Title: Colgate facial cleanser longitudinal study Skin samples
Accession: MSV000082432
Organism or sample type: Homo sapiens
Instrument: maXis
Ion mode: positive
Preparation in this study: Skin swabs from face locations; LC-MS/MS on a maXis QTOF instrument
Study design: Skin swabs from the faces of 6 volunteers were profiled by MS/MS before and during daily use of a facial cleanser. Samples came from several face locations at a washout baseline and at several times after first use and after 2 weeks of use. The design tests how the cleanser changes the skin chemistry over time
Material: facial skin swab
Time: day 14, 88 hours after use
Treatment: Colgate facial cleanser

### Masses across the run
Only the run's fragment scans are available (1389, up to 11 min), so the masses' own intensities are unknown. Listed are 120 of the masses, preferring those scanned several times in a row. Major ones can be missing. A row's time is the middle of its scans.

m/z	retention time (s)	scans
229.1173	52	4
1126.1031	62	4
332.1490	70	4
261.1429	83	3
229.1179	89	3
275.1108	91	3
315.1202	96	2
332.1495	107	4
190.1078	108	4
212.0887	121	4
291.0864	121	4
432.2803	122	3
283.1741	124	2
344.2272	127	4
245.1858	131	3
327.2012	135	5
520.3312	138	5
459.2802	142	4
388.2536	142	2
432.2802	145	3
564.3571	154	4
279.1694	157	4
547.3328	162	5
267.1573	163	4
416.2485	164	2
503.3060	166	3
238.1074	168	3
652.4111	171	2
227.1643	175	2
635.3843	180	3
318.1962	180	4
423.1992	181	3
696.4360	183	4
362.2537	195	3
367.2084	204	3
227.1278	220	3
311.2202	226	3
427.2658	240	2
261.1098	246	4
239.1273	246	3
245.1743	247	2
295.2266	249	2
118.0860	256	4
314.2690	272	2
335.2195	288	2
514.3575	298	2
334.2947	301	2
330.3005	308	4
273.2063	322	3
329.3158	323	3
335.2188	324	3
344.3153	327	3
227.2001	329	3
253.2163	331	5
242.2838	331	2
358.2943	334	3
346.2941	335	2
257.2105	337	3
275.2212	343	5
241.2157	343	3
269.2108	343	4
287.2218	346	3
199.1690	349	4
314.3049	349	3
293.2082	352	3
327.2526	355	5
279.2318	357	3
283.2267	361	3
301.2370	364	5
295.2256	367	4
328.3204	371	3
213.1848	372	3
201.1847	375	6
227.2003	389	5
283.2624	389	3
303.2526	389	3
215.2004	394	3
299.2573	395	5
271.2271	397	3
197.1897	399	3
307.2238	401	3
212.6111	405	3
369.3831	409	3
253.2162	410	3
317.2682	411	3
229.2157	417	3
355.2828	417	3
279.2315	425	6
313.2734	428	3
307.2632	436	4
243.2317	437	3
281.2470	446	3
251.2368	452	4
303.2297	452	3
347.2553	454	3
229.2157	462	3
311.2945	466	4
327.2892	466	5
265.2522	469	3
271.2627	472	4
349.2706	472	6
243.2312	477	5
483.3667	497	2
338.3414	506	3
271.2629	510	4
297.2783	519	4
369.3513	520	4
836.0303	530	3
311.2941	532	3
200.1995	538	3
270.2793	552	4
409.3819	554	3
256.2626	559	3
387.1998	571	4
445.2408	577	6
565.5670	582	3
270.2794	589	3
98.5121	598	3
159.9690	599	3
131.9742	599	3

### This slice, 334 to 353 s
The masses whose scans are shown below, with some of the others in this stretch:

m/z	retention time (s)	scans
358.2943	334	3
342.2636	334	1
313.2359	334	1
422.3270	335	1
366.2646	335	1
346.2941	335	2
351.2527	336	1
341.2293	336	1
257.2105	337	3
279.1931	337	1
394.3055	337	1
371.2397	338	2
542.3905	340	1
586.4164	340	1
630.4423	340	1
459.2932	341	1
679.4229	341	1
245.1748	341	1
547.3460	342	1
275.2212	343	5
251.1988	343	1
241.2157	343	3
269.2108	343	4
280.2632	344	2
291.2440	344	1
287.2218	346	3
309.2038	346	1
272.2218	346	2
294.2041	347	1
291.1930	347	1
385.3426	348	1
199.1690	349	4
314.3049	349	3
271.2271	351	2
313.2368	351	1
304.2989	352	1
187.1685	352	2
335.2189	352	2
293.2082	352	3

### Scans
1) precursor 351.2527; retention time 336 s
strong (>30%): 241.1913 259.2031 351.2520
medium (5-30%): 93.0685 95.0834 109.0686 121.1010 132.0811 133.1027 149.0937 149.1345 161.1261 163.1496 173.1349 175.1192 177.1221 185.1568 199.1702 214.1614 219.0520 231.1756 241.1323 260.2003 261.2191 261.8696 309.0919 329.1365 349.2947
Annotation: Tentative composition C21H35O4+.

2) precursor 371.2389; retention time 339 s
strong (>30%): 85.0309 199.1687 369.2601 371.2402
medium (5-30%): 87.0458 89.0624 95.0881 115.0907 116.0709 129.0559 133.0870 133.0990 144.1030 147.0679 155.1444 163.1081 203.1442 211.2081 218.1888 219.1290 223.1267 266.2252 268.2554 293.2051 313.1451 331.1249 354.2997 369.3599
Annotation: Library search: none. No confident formula. Fragments with one fitting formula: 144.1030 C7H14NO2+, 116.0709 C5H10NO2+.

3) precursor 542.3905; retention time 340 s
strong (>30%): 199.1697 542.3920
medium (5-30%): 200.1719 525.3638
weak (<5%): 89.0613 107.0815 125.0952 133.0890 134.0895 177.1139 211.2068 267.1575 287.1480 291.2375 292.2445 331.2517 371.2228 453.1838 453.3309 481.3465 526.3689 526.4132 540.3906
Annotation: [M+NH4]+ of C26H52O10; best candidate, uncertain: CCCCCCCCCC(=O)OCCOCCOCCOCCOCCOCCOCCOCCO. Likely class: Fatty Acyls.
Candidates for C26H52O10 [M+NH4]+, with the chance of each: CCCCCCCCCC(=O)OCCOCCOCCOCCOCCOCCOCCOCCO 0.70 | none of these 0.30
Peak formulas, by exact mass: m/z 199.1697 C12H23O2+ | m/z 525.3638 C26H53O10+ (loss of NH3) | m/z 542.3920 precursor

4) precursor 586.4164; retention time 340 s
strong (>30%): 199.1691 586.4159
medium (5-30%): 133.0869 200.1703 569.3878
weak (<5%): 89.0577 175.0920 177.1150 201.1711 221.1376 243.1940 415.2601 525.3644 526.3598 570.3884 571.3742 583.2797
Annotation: [M+NH4]+ of C28H56O11; best candidate, uncertain: CCCCCCCCCC(=O)OCCOCCOCCOCCOCCOCCOCCOCCOCCO. Likely class: Fatty Acyls.
Candidates for C28H56O11 [M+NH4]+, with the chance of each: CCCCCCCCCC(=O)OCCOCCOCCOCCOCCOCCOCCOCCOCCO 0.70 | none of these 0.30
Peak formulas, by exact mass: m/z 133.0869 C6H13O3+ | m/z 199.1691 C12H23O2+ | m/z 569.3878 C28H57O11+ (loss of NH3) | m/z 586.4159 precursor

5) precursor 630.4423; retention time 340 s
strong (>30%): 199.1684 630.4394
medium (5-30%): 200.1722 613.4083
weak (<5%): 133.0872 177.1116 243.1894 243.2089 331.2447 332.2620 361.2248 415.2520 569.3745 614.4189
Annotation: [M+NH4]+ of C30H60O12, probably CCCCCCCCCC(=O)OCCOCCOCCOCCOCCOCCOCCOCCOCCOCCO.
Candidates for C30H60O12 [M+NH4]+, with the chance of each: CCCCCCCCCC(=O)OCCOCCOCCOCCOCCOCCOCCOCCOCCOCCO 0.73 | none of these 0.27
Peak formulas, by exact mass: m/z 199.1684 C12H23O2+ (*CCOC(=O)CCCCCCCCC) | m/z 630.4394 precursor

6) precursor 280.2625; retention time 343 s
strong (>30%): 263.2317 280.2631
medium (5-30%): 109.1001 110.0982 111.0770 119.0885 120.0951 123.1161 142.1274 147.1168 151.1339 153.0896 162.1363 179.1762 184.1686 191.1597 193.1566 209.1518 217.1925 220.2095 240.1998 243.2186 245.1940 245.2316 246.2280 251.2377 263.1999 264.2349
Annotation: Tentative composition C18H34NO+.

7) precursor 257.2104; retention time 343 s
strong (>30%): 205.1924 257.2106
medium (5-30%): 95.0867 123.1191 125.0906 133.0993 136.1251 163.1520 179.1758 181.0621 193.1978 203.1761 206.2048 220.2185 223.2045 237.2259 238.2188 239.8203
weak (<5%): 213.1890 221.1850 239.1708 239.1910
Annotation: Tentative composition C15H29O3+.

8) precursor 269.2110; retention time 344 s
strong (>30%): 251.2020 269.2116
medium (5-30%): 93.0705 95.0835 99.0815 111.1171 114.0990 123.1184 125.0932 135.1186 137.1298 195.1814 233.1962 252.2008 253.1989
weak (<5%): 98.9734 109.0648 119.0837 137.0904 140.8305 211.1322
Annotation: Likely formula C16H28O3 ([M+H]+, ion C16H29O3+). A better scan would help confirm this.
Peak formulas, by exact mass: m/z 93.0705 C7H9+ | m/z 99.0815 C6H11O+ | m/z 109.0648 C7H9O+ | m/z 111.1171 C8H15+ | m/z 251.2020 C16H27O2+ (loss of H2O) | m/z 269.2116 precursor

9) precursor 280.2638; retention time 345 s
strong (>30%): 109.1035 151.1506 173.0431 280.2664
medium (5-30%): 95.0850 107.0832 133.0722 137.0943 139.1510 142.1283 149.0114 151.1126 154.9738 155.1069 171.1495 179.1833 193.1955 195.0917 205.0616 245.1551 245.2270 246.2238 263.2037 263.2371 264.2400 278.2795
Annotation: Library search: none. No confident formula. Precursor loses NH3 to 263.2371, H2O + NH3 to 245.2270. Fragments with one fitting formula: 151.1126 C10H15O+.

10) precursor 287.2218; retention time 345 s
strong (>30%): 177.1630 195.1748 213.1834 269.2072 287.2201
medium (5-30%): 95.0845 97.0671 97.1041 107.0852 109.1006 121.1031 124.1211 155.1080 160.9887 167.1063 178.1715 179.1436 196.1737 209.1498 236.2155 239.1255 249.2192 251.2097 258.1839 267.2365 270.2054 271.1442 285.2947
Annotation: Tentatively the lipid MG 13:1 (C16H30O4, [M+H]+).
Peak formulas, by exact mass: m/z 95.0845 C7H11+ | m/z 107.0852 C8H11+ | m/z 109.1006 C8H13+ | m/z 177.1630 C13H21+ | m/z 195.1748 C13H23O+ (loss of C3H8O3) | m/z 213.1834 C13H25O2+ (loss of C3H6O2) | m/z 287.2201 precursor

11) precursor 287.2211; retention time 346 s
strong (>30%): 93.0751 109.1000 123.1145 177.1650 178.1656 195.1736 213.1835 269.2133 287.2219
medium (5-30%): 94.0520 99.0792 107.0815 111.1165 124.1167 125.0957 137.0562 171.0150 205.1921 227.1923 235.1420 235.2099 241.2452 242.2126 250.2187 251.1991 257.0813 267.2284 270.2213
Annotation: Likely formula C16H30O4 ([M+H]+, ion C16H31O4+).

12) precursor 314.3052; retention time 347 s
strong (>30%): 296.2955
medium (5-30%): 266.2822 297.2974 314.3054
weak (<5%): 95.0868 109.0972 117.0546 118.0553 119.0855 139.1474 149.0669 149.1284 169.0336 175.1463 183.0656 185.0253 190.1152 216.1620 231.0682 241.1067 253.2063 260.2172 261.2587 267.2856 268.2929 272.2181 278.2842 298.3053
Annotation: Ion formula C19H40NO2+; adduct and structure open. A better scan would help confirm this.
Peak formulas, by exact mass: m/z 266.2822 C18H36N+ (loss of CH4O2) | m/z 296.2955 C19H38NO+ (loss of H2O) | m/z 314.3054 precursor

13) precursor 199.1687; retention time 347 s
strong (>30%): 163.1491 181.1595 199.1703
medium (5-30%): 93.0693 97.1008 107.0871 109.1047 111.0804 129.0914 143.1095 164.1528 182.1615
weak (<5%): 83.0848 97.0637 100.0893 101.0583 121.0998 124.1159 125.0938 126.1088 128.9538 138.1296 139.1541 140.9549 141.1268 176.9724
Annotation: Likely gamma-Dodecalactone, CCCCCCCCC1CCC(=O)O1 or a close isomer (C12H22O2, [M+H]+). Likely class: Lactones.
Peak formulas, by exact mass: m/z 93.0693 C7H9+ | m/z 97.1008 C7H13+ | m/z 111.0804 C7H11O+ (loss of C5H12O) | m/z 121.0998 C9H13+ | m/z 129.0914 C7H13O2+ (loss of C5H10) | m/z 163.1491 C12H19+ (loss of 2 H2O) | m/z 181.1595 C12H21O+ (loss of H2O) | m/z 199.1703 precursor

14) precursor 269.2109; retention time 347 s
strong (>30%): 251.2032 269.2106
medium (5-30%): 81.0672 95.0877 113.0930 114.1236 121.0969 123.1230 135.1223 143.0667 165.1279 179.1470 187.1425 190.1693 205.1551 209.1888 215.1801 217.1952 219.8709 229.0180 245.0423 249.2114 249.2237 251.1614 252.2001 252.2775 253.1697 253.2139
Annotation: Comes out with scan 10, and the two masses fit one molecule, C16H30O4, as [M+H]+ there and [M+H-H2O]+ here. That would make the ion C16H29O3+.

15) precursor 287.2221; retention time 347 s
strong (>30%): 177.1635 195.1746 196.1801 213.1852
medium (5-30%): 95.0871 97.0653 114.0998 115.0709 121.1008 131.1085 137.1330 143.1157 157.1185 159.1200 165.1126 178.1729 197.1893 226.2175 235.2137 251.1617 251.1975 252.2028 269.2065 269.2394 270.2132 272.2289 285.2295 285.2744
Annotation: Likely formula C16H30O4 ([M+H]+, ion C16H31O4+).

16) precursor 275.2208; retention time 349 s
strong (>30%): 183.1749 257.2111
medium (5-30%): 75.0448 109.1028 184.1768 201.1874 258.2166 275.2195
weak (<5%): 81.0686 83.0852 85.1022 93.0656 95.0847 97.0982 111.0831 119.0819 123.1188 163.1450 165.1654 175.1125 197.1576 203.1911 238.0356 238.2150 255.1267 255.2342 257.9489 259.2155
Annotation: Lipid MG 12:0 (C15H30O4, [M+H]+); chains and positions are not fixed.
Peak formulas, by exact mass: m/z 75.0448 C3H7O2+ | m/z 183.1749 C12H23O+ (loss of C3H8O3) | m/z 257.2111 C15H29O3+ (loss of H2O) | m/z 275.2195 precursor

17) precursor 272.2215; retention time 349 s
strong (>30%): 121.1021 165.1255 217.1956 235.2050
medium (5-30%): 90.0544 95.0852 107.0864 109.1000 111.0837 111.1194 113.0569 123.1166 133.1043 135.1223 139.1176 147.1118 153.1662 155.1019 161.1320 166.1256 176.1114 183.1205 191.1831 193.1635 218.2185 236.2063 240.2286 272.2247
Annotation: Ion formula C15H30NO3+; adduct and structure open. Much of the strong signal is not assigned to this ion.

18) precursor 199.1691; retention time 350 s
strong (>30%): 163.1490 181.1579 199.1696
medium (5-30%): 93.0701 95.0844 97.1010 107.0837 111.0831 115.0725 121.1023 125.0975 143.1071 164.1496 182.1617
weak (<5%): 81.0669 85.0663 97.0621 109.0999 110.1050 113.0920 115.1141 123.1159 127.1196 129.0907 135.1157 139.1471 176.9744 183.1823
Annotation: Likely gamma-Dodecalactone, CCCCCCCCC1CCC(=O)O1 or a close isomer (C12H22O2, [M+H]+). Likely class: Lactones.
Peak formulas, by exact mass: m/z 93.0701 C7H9+ | m/z 95.0844 C7H11+ | m/z 97.1010 C7H13+ | m/z 121.1023 C9H13+ | m/z 143.1071 C8H15O2+ (loss of C4H8) | m/z 163.1490 C12H19+ (loss of 2 H2O) | m/z 181.1579 C12H21O+ (loss of H2O) | m/z 199.1696 precursor

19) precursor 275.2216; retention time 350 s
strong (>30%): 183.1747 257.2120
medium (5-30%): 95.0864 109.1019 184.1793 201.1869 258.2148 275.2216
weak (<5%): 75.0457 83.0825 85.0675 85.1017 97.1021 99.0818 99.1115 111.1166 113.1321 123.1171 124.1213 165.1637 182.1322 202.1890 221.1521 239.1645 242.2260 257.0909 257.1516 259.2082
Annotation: Lipid MG 12:0 (C15H30O4, [M+H]+); chains and positions are not fixed.
Peak formulas, by exact mass: m/z 95.0864 C7H11+ | m/z 109.1019 C8H13+ | m/z 183.1747 C12H23O+ (loss of C3H8O3) | m/z 257.2120 C15H29O3+ (loss of H2O) | m/z 275.2216 precursor

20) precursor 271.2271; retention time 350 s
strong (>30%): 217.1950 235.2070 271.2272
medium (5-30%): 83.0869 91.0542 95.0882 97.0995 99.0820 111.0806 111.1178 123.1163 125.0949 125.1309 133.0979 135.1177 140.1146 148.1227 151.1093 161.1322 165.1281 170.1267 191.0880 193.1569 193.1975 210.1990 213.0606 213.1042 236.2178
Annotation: Tentative composition C16H31O3+.
Peak formulas, by exact mass: m/z 91.0542 C7H7+ | m/z 111.0806 C7H11O+ | m/z 111.1178 C8H15+ | m/z 123.1163 C9H15+ | m/z 125.0949 C8H13O+ | m/z 135.1177 C10H15+ | m/z 193.1569 C13H21O+ | m/z 217.1950 C16H25+ (loss of 3 H2O) | m/z 235.2070 C16H27O+ (loss of 2 H2O) | m/z 271.2272 precursor

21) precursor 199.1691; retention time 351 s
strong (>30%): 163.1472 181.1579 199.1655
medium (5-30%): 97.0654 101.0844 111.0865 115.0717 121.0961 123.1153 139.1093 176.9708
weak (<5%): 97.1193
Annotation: [M+H]+ of C12H22O2; a weak lead is 5-Dodecanolide, CCCCCCCC1CCCC(=O)O1 or something close to it.
Candidates for C12H22O2 [M+H]+, with the chance of each: 5-Dodecanolide, CCCCCCCC1CCCC(=O)O1 0.38 | 7-Hexyloxepan-2-one, CCCCCCC1CCCCC(=O)O1 0.06 | 8-pentyloxocan-2-one, CCCCCC1CCCCCC(=O)O1 0.05 | none of these 0.51
Peak formulas, by exact mass: m/z 97.0654 C6H9O+ | m/z 163.1472 C12H19+ (loss of 2 H2O) | m/z 181.1579 C12H21O+ (loss of H2O)

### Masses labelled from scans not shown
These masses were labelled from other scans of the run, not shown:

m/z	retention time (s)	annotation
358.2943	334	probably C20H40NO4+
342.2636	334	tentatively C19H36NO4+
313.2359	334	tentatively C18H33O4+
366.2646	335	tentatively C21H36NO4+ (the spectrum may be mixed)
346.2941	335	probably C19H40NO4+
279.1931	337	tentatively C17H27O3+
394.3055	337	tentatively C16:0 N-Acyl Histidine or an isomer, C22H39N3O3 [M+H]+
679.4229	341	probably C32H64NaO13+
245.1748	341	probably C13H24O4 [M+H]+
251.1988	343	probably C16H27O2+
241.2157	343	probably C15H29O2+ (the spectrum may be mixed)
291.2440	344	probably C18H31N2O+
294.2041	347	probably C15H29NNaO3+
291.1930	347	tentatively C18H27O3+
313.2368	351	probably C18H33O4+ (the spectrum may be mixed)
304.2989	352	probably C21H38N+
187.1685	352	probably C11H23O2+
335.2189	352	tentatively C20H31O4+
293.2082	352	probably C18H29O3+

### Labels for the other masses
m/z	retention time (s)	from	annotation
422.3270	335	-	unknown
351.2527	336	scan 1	tentatively C21H35O4+
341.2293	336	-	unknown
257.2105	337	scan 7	tentatively C15H29O3+
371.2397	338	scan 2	unknown
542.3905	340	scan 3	tentatively CCCCCCCCCC(=O)OCCOCCOCCOCCOCCOCCOCCOCCO, C26H52O10 [M+NH4]+, usually a lab contaminant
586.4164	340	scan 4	tentatively CCCCCCCCCC(=O)OCCOCCOCCOCCOCCOCCOCCOCCOCCO, C28H56O11 [M+NH4]+, usually a lab contaminant
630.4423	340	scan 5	likely CCCCCCCCCC(=O)OCCOCCOCCOCCOCCOCCOCCOCCOCCOCCO, C30H60O12 [M+NH4]+, usually a lab contaminant
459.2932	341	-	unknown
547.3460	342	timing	probably [M+Na]+ of the molecule that gives 542.3905 (tentatively CCCCCCCCCC(=O)OCCOCCOCCOCCOCCOCCOCCOCCO), usually a lab contaminant
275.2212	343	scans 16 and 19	MG 12:0, C15H30O4 [M+H]+
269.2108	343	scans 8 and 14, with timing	probably [M+H-H2O]+ of the molecule that gives 287.2218 (tentatively MG 13:1)
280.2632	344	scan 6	tentatively C18H34NO+
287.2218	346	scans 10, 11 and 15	tentatively MG 13:1, C16H30O4 [M+H]+
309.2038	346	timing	probably [M+Na]+ of the molecule that gives 287.2218 (tentatively MG 13:1)
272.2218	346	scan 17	probably C15H30NO3+ (the spectrum may be mixed)
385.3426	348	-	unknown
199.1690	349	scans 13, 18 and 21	likely gamma-Dodecalactone or an isomer, C12H22O2 [M+H]+
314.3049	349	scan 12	probably C19H40NO2+
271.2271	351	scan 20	tentatively C16H31O3+

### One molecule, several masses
- At 340 s, 2 masses probably come from one molecule, tentatively CCCCCCCCCC(=O)OCCOCCOCCOCCOCCOCCOCCOCCO (C26H52O10), usually a lab contaminant: 542.3905 [M+NH4]+ and 547.3460 [M+Na]+.
- At 346 s, 3 masses probably come from one molecule, tentatively MG 13:1 (C16H30O4): 287.2218 [M+H]+, 309.2038 [M+Na]+ and 269.2108 [M+H-H2O]+.